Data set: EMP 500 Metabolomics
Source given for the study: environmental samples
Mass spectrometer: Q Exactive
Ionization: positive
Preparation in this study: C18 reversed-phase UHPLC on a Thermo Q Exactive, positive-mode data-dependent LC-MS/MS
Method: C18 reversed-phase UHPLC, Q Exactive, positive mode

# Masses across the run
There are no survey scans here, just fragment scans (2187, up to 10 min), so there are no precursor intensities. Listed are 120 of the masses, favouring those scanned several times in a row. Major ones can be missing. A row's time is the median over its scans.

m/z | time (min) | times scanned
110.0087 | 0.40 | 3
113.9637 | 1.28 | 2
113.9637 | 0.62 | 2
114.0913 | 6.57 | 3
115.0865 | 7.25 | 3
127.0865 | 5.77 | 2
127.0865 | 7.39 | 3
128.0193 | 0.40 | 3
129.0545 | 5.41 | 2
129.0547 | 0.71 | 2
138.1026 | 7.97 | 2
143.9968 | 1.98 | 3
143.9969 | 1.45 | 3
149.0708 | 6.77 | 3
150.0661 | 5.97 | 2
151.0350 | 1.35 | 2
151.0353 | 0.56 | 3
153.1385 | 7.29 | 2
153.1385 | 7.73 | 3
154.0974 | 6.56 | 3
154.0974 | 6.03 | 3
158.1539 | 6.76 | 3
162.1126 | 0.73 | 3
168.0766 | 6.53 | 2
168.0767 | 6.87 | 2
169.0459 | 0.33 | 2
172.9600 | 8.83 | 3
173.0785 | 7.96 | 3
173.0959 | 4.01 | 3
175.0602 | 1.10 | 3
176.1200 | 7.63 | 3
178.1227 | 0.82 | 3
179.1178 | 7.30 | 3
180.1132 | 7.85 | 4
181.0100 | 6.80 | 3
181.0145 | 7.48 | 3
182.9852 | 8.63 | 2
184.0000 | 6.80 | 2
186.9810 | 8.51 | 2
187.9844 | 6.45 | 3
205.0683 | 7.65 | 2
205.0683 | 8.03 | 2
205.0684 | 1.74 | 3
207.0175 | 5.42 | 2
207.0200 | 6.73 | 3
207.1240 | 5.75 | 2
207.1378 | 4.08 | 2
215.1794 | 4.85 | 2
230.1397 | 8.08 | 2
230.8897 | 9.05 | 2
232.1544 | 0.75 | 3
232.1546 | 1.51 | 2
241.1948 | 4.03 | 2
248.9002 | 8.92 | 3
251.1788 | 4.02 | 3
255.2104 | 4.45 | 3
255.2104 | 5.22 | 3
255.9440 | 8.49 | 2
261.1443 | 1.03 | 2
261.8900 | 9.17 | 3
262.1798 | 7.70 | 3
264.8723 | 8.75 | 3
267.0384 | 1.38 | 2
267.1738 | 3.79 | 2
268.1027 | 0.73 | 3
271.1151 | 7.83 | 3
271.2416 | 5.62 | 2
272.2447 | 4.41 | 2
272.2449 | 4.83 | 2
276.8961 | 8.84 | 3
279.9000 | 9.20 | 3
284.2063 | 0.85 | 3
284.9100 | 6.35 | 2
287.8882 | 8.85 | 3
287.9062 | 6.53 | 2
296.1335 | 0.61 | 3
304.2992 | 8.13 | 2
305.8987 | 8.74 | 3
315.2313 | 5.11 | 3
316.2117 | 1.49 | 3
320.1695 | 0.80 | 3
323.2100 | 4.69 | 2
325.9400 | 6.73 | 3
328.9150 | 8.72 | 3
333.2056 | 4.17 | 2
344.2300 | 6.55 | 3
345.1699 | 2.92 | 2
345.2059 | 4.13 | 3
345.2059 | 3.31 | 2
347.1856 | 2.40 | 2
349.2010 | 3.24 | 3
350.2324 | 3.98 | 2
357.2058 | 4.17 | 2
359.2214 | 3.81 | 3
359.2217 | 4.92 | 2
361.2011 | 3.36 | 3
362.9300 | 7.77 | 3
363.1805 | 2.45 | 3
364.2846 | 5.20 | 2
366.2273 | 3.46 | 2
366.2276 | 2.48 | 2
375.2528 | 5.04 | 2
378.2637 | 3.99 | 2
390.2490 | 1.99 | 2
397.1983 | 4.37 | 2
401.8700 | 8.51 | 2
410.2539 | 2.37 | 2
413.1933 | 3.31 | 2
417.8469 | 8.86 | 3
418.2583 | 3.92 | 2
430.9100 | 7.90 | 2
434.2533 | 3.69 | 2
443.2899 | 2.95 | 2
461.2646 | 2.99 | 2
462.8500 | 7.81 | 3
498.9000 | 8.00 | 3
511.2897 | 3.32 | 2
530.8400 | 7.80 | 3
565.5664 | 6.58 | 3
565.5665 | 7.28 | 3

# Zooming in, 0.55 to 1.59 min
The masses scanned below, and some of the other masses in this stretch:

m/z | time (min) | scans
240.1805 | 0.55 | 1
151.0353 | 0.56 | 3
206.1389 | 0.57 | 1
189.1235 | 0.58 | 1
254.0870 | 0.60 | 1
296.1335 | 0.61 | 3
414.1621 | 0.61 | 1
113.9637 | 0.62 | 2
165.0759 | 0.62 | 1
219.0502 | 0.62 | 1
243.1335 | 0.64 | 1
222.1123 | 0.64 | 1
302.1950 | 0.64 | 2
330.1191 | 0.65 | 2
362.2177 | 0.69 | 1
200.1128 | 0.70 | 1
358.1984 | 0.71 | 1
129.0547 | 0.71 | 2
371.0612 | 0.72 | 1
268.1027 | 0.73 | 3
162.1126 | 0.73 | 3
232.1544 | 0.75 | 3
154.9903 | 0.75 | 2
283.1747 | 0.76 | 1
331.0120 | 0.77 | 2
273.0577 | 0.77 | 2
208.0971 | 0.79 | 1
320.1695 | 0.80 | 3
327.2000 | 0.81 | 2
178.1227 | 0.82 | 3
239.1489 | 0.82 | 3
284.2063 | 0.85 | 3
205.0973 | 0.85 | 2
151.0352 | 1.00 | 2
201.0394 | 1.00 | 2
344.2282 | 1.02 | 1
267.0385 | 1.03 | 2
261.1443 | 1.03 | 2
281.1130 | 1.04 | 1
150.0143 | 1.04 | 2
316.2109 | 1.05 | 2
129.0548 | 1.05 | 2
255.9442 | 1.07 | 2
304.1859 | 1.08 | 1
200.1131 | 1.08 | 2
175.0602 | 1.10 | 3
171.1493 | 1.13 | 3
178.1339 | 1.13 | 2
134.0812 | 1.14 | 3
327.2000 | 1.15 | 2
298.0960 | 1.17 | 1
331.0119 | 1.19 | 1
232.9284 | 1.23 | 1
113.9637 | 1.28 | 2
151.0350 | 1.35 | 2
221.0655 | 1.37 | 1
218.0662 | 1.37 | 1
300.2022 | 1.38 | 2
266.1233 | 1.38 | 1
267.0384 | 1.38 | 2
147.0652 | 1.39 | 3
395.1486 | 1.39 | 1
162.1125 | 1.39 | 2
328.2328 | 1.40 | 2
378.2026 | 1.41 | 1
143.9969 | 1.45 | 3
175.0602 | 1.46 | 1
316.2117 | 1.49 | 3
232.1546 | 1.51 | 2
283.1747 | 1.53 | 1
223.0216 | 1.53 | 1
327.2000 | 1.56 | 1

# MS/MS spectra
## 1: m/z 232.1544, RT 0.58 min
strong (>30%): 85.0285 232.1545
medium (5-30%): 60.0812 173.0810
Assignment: CAR 4:0, C11H22NO4, [M]+ (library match).
Fragment ions:
- m/z 60.0812 C3H10N+
- m/z 85.0285 C4H5O2+
- m/z 173.0810 C8H13O4+
- m/z 232.1545 precursor

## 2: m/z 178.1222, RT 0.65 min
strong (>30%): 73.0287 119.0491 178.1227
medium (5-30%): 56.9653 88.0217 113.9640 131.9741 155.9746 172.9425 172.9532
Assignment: Tentative composition C11H16NO+. Much of the strong signal is not assigned to this ion.

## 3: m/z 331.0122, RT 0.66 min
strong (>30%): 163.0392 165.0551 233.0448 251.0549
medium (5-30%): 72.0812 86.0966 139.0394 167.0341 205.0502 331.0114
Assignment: Precursor loses SO3 to 251.0549. Low-mass fragments fit 139.0394 C7H7O3+, 86.0966 C5H12N+, 72.0812 C4H10N+. No formula scored well. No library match.

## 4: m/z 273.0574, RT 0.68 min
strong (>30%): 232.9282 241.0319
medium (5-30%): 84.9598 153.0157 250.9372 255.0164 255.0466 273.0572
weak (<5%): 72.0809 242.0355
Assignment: Likely formula C9H14O8 ([M+Na]+, ion C9H14NaO8+). Another ion of the same compound would help confirm this. (p = 0.91).
Fragment ions:
- m/z 153.0157 C5H6NaO4+
- m/z 241.0319 C8H10NaO7+
- m/z 255.0466 C9H12NaO7+
- m/z 273.0572 precursor

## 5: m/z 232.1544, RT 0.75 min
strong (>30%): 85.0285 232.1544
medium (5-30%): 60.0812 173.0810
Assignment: [M]+ of CAR 4:0, C11H22NO4; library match, given at the level the spectrum supports.
Fragment ions:
- m/z 60.0812 C3H10N+
- m/z 85.0285 C4H5O2+
- m/z 173.0810 C8H13O4+
- m/z 232.1544 precursor

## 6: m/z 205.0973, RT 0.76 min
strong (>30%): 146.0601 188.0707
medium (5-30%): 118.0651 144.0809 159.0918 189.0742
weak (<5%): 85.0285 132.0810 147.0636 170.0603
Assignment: Tryptophan, C11H12N2O2, [M+H]+, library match (level 2). SMILES NC(Cc1c[nH]c2ccccc12)C(=O)O Ambiguous: O=C(O)CNCc1c[nH]c2ccccc12 fits too.
Fragment ions:
- m/z 118.0651 C8H8N+
- m/z 132.0810 C9H10N+
- m/z 144.0809 C10H10N+
- m/z 146.0601 C9H8NO+
- m/z 159.0918 C10H11N2+
- m/z 170.0603 C11H8NO+
- m/z 188.0707 C11H10NO2+

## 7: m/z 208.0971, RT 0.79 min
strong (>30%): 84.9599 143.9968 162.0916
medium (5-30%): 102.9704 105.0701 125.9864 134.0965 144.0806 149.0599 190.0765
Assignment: Composition C11H14NO3+; not identified further. A better scan would help confirm this. Much of the strong signal is not assigned to this ion.

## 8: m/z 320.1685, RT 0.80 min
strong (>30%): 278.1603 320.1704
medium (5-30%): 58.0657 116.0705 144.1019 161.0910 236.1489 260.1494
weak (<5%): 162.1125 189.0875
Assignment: Likely formula C14H25NO7 ([M+H]+, ion C14H26NO7+). (p = 0.78).
Structure candidates for C14H25NO7 [M+H]+, most likely first:
- 4-(2,3-diacetyloxypropoxy)-2-(trimethylazaniumyl)butanoate, CC(=O)OCC(COCCC(C(=O)[O-])[N+](C)(C)C)OC(C)=O 0.48
- something else 0.52
Fragment ions:
- m/z 58.0657 C3H8N+
- m/z 116.0705 C5H10NO2+
- m/z 144.1019 C7H14NO2+
- m/z 162.1125 C7H16NO3+
- m/z 236.1489 C10H22NO5+
- m/z 260.1494 C12H22NO5+
- m/z 278.1603 C12H24NO6+
- m/z 320.1704 precursor

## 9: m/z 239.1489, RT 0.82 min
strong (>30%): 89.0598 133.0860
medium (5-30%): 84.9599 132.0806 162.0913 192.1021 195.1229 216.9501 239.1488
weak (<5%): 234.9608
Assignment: Composition C10H23O6+; not identified further. Possibly formed in the source. (p = 1.00).
Fragment ions:
- m/z 89.0598 C4H9O2+
- m/z 133.0860 C6H13O3+
- m/z 195.1229 C8H19O5+
- m/z 239.1488 precursor

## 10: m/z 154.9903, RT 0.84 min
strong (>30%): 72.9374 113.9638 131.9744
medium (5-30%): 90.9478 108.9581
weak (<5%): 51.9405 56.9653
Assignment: Reads as inorganic or metal-containing ion. (p = 0.80)

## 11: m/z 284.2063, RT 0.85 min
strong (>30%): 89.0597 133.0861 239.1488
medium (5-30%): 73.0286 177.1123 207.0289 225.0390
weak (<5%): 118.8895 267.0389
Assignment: Likely formula C12H26O6 ([M+NH4]+, ion C12H30NO6+). (p = 0.90).
Structure candidates for C12H26O6 [M+NH4]+, most likely first:
- 3,6,9,12,15-Pentaoxaheptadecan-1-ol, CCOCCOCCOCCOCCOCCO 0.54
- something else 0.46
Fragment ions:
- m/z 73.0286 C3H5O2+
- m/z 89.0597 C4H9O2+
- m/z 133.0861 C6H13O3+
- m/z 239.1488 C10H23O6+

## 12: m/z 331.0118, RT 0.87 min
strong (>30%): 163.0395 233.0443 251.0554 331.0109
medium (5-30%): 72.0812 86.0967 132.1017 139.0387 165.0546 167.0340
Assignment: Precursor loses SO3 to 251.0554. Low-mass fragments fit 86.0967 C5H12N+, 72.0812 C4H10N+. No formula scored well. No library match.

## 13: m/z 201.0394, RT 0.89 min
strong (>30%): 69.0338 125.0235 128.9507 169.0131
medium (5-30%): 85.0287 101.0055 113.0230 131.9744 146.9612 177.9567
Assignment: Likely formula C8H8O6 ([M+H]+, ion C8H9O6+). (p = 0.75).
Fragment ions:
- m/z 69.0338 C4H5O+
- m/z 85.0287 C4H5O2+
- m/z 113.0230 C5H5O3+
- m/z 125.0235 C6H5O3+
- m/z 169.0131 C7H5O5+

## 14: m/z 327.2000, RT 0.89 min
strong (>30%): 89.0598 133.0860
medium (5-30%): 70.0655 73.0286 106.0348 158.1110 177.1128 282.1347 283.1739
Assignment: Likely heptaethylene glycol, OCCOCCOCCOCCOCCOCCOCCO (C14H30O8, [M+H]+). (p = 0.73). Likely class: Organooxygen compounds.
Structure candidates for C14H30O8 [M+H]+, most likely first:
- heptaethylene glycol, OCCOCCOCCOCCOCCOCCOCCO 0.73
- something else 0.27
Fragment ions:
- m/z 73.0286 C3H5O2+
- m/z 89.0598 C4H9O2+ (*CCOCCO)
- m/z 133.0860 C6H13O3+ (*CCOCCOCCO)
- m/z 177.1128 C8H17O4+ (*CCOCCOCCOCCO)
- m/z 283.1739 C12H27O7+

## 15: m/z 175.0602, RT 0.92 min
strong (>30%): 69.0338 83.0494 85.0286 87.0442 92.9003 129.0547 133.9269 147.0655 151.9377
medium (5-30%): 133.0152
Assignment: Likely formula C7H10O5 ([M+H]+, ion C7H11O5+). (p = 0.72).
Structure candidates, most likely first:
- O=COC1COC2C(O)COC12 as [M+H]+ 0.41
- [2-(3,4-dihydroxyoxolan-2-yl)-2-hydroxyethyl] formate, O=COCC(O)C1OCC(O)C1O as [M+H-H2O]+ 0.06
- 3,5,10,11-tetraoxatricyclo[6.2.1.02,6]undecan-7-ol, OC1C2COC(O2)C2OCOC12 as [M+H]+ 0.06
- something else 0.47
Fragment ions:
- m/z 69.0338 C4H5O+
- m/z 83.0494 C5H7O+
- m/z 85.0286 C4H5O2+
- m/z 87.0442 C4H7O2+
- m/z 129.0547 C6H9O3+
- m/z 147.0655 C6H11O4+

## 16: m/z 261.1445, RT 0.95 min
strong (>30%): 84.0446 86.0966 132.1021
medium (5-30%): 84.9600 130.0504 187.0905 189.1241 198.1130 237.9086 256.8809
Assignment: [M+H]+ of gamma-Glutamylleucine (C11H20N2O5); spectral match. C(C(C)C)C(NC(=O)CCC(N)C(=O)O)C(=O)O Regioisomers cannot be ruled out by MS2.
Fragment ions:
- m/z 84.0446 C4H6NO+
- m/z 86.0966 C5H12N+
- m/z 130.0504 C5H8NO3+
- m/z 132.1021 C6H14NO2+
- m/z 198.1130 C10H16NO3+

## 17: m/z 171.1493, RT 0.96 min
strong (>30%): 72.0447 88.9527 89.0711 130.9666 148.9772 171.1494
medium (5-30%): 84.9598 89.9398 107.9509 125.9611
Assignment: Tentative composition C9H19N2O+. Much of the strong signal is not assigned to this ion.

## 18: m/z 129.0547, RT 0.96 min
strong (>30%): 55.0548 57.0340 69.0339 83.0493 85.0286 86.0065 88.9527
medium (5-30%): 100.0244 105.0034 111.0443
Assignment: Precursor loses H2O to 111.0443, CH2O2 to 83.0493, C2H4O2 to 69.0339, C2H2O3 to 55.0548. Low-mass fragments fit 111.0443 C6H7O2+, 85.0286 C4H5O2+, 83.0493 C5H7O+, 69.0339 C4H5O+, 57.0340 C3H5O+, 55.0548 C4H7+. No formula scored well. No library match.

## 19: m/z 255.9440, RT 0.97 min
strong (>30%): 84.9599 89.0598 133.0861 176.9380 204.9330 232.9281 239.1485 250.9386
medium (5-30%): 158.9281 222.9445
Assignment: Reads as inorganic or metal-containing ion. (p = 0.80)

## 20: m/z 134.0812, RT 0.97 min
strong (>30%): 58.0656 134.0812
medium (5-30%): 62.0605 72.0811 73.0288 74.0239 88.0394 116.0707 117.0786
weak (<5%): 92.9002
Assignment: Composition C5H12NO3+; not identified further. (p = 1.00).
Fragment ions:
- m/z 58.0656 C3H8N+
- m/z 62.0605 C2H8NO+
- m/z 72.0811 C4H10N+
- m/z 73.0288 C3H5O2+
- m/z 74.0239 C2H4NO2+
- m/z 88.0394 C3H6NO2+
- m/z 116.0707 C5H10NO2+
- m/z 134.0812 precursor

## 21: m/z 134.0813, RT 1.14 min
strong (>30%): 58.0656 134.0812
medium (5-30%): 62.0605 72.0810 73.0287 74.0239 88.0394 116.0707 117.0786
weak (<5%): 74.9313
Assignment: Composition C5H12NO3+; not identified further. (p = 1.00).
Fragment ions:
- m/z 58.0656 C3H8N+
- m/z 62.0605 C2H8NO+
- m/z 72.0810 C4H10N+
- m/z 73.0287 C3H5O2+
- m/z 74.0239 C2H4NO2+
- m/z 88.0394 C3H6NO2+
- m/z 116.0707 C5H10NO2+
- m/z 134.0812 precursor

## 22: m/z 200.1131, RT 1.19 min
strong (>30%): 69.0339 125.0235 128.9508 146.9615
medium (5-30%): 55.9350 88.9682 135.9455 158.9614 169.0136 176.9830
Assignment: Composition C6H18NO6+; not identified further. Much of the strong signal is not assigned to this ion.

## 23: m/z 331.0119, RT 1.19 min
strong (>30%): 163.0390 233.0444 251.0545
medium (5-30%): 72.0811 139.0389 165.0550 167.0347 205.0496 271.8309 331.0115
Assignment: Likely formula C12H10O9S ([M+H]+, ion C12H11O9S+). (p = 0.95).
Structure candidates for C12H10O9S [M+H]+, most likely first:
- O=S(=O)(O)Oc1cc(O)c(-c2c(O)cc(O)cc2O)c(O)c1 0.41
- O=S(=O)(O)Oc1cc(O)cc(O)c1-c1c(O)cc(O)cc1O (in silico) 0.08
- something else 0.51
Fragment ions:
- m/z 139.0389 C7H7O3+
- m/z 163.0390 C9H7O3+
- m/z 165.0550 C9H9O3+
- m/z 167.0347 C8H7O4+
- m/z 205.0496 C11H9O4+
- m/z 233.0444 C12H9O5+
- m/z 251.0545 C12H11O6+
- m/z 331.0115 precursor

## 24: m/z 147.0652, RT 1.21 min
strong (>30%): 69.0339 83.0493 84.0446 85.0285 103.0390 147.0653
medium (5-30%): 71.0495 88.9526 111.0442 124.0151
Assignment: Composition C6H11O4+; not identified further. Possibly formed in the source. (p = 1.00).
Fragment ions:
- m/z 69.0339 C4H5O+
- m/z 71.0495 C4H7O+
- m/z 83.0493 C5H7O+
- m/z 85.0285 C4H5O2+
- m/z 103.0390 C4H7O3+
- m/z 111.0442 C6H7O2+
- m/z 147.0653 precursor

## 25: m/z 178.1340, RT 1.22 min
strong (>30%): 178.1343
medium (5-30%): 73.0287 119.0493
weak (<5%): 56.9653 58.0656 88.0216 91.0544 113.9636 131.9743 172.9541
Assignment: Tentative composition C10H16N3+. This spectrum alone may not be enough to confirm it.

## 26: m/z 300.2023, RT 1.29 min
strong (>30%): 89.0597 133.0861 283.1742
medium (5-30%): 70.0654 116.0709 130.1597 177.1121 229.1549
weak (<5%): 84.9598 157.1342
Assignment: C12H26O7, seen as [M+NH4]+; assigned to Hexaethylene glycol, OCCOCCOCCOCCOCCOCCO. (p = 0.98). Likely class: Organooxygen compounds.
Structure candidates for C12H26O7 [M+NH4]+, most likely first:
- Hexaethylene glycol, OCCOCCOCCOCCOCCOCCO 0.98
- something else 0.02
Fragment ions:
- m/z 89.0597 C4H9O2+ (*CCOCCO)
- m/z 133.0861 C6H13O3+ (*CCOCCOCCO)
- m/z 283.1742 C12H27O7+

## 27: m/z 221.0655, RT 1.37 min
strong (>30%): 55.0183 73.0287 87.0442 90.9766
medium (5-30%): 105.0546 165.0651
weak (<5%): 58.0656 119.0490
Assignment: Likely formula C8H12O7 ([M+H]+, ion C8H13O7+). (p = 0.72).
Fragment ions:
- m/z 55.0183 C3H3O+
- m/z 73.0287 C3H5O2+
- m/z 87.0442 C4H7O2+
- m/z 105.0546 C4H9O3+

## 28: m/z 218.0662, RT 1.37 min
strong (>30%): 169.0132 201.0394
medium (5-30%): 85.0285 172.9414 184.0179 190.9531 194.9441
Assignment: Tentative composition C8H12NO6+. Another ion of the same compound would help confirm this. (p = 0.85).
Fragment ions:
- m/z 85.0285 C4H5O2+
- m/z 169.0132 C7H5O5+
- m/z 201.0394 C8H9O6+

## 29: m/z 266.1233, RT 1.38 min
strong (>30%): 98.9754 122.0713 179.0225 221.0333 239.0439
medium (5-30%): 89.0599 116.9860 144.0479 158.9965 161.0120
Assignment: Low-mass fragments fit 89.0599 C4H9O2+. No formula scored well. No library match.

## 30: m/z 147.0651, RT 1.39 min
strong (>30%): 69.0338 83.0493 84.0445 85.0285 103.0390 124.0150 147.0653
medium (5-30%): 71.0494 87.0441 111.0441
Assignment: Composition C6H11O4+; not identified further. (p = 1.00).
Fragment ions:
- m/z 69.0338 C4H5O+
- m/z 71.0494 C4H7O+
- m/z 83.0493 C5H7O+
- m/z 85.0285 C4H5O2+
- m/z 87.0441 C4H7O2+
- m/z 103.0390 C4H7O3+
- m/z 111.0441 C6H7O2+
- m/z 147.0653 precursor

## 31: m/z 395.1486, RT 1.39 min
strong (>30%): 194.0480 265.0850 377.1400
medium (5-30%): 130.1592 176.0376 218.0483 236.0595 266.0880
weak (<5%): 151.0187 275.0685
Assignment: Precursor loses H2O to 377.1400. Low-mass fragments fit 130.1592 C8H20N+. No formula scored well. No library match.

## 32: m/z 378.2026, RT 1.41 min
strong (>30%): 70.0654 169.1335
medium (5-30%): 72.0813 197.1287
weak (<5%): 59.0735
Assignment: Tentatively Pro-Val-Tyr, CC(C)C(NC(=O)C1CCCN1)C(=O)NC(Cc1ccc(O)cc1)C(=O)O or a related isomer (C19H27N3O5, [M+H]+). (p = 0.66).
Fragment ions:
- m/z 70.0654 C4H8N+
- m/z 72.0813 C4H10N+
- m/z 169.1335 C9H17N2O+
- m/z 197.1287 C10H17N2O2+

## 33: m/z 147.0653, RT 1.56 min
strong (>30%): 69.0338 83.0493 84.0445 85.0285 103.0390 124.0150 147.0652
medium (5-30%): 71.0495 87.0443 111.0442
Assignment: Composition C6H11O4+; not identified further. (p = 1.00).
Fragment ions:
- m/z 69.0338 C4H5O+
- m/z 71.0495 C4H7O+
- m/z 83.0493 C5H7O+
- m/z 85.0285 C4H5O2+
- m/z 87.0443 C4H7O2+
- m/z 103.0390 C4H7O3+
- m/z 111.0442 C6H7O2+
- m/z 147.0652 precursor

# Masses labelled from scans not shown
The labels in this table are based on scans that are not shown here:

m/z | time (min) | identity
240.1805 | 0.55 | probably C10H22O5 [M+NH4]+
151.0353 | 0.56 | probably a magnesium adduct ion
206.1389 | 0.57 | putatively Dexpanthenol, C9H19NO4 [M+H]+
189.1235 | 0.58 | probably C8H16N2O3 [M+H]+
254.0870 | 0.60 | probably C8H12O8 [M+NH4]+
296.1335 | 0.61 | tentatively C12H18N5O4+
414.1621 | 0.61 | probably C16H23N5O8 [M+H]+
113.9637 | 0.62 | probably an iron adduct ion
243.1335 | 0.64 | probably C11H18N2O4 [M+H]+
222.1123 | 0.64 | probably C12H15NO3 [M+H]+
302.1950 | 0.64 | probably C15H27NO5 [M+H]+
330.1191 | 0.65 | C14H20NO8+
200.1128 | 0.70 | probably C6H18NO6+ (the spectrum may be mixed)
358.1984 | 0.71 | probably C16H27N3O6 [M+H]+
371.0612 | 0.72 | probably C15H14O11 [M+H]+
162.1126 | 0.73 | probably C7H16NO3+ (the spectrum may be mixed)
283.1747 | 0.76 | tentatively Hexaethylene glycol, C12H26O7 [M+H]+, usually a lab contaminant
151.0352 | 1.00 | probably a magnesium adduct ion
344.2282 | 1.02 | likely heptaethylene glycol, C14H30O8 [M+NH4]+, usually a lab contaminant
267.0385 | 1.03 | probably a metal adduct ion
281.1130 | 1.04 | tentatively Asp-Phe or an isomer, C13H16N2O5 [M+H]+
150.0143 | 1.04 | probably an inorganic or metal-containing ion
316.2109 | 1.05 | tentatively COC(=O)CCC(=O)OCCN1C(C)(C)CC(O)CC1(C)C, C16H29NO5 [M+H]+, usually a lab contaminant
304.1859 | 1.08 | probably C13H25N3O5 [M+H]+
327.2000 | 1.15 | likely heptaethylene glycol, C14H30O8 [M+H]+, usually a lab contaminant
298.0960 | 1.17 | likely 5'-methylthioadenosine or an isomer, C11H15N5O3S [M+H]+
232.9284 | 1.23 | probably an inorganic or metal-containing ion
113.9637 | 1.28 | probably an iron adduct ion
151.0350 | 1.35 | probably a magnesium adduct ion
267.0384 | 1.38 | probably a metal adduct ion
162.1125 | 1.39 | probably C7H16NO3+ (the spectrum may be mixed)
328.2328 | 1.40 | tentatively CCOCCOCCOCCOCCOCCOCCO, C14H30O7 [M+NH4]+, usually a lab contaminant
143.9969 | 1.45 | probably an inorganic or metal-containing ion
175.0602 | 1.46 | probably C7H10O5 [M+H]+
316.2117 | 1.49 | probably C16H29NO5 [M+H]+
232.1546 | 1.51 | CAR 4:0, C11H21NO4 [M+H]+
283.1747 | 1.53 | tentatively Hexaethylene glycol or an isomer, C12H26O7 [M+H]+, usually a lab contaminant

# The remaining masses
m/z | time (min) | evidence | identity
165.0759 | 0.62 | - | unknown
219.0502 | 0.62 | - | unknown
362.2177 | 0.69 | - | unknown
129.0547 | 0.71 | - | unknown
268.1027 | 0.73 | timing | probably [M+NH4]+ of the molecule that gives 273.0577 (C9H14O8)
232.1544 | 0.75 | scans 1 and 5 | putatively CAR 4:0, C11H22NO4 [M]+
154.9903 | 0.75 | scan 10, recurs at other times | probably an inorganic or metal-containing ion (perhaps background, or a peak's tail)
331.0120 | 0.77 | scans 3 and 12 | unknown
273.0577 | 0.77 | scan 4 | probably C9H14O8 [M+Na]+
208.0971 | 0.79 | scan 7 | probably C11H14NO3+ (the spectrum may be mixed)
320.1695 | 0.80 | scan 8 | probably C14H25NO7 [M+H]+
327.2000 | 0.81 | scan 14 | likely heptaethylene glycol, C14H30O8 [M+H]+, usually a lab contaminant
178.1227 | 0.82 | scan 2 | tentatively C11H16NO+ (the spectrum may be mixed)
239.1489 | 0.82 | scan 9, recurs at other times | C10H23O6+ (perhaps background, or a peak's tail)
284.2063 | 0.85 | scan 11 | probably C12H26O6 [M+NH4]+
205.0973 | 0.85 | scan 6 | putatively Tryptophan or an isomer, C11H12N2O2 [M+H]+
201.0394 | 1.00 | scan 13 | probably C8H8O6 [M+H]+
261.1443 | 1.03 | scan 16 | putatively gamma-Glutamylleucine or an isomer, C11H20N2O5 [M+H]+
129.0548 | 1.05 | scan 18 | unknown
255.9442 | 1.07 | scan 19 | probably an inorganic or metal-containing ion
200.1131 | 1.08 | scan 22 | probably C6H18NO6+ (the spectrum may be mixed)
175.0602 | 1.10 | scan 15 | probably C7H10O5 [M+H]+
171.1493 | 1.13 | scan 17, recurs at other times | tentatively C9H19N2O+ (the spectrum may be mixed) (perhaps background, or a peak's tail)
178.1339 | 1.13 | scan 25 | tentatively C10H16N3+
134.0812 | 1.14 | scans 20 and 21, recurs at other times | C5H12NO3+ (perhaps background, or a peak's tail)
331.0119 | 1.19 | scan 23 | probably C12H10O9S [M+H]+
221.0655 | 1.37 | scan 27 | probably C8H12O7 [M+H]+
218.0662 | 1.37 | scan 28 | tentatively C8H12NO6+
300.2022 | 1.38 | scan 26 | Hexaethylene glycol, C12H26O7 [M+NH4]+, usually a lab contaminant
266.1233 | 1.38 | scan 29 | unknown
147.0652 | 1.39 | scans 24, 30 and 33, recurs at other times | C6H11O4+ (perhaps background, or a peak's tail)
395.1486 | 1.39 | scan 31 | unknown
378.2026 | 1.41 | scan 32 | tentatively Pro-Val-Tyr or an isomer, C19H27N3O5 [M+H]+
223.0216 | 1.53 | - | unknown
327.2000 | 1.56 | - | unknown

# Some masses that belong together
- At 0.77 min, 2 masses probably come from one molecule, C9H14O8: 273.0577 [M+Na]+ and 268.1027 [M+NH4]+.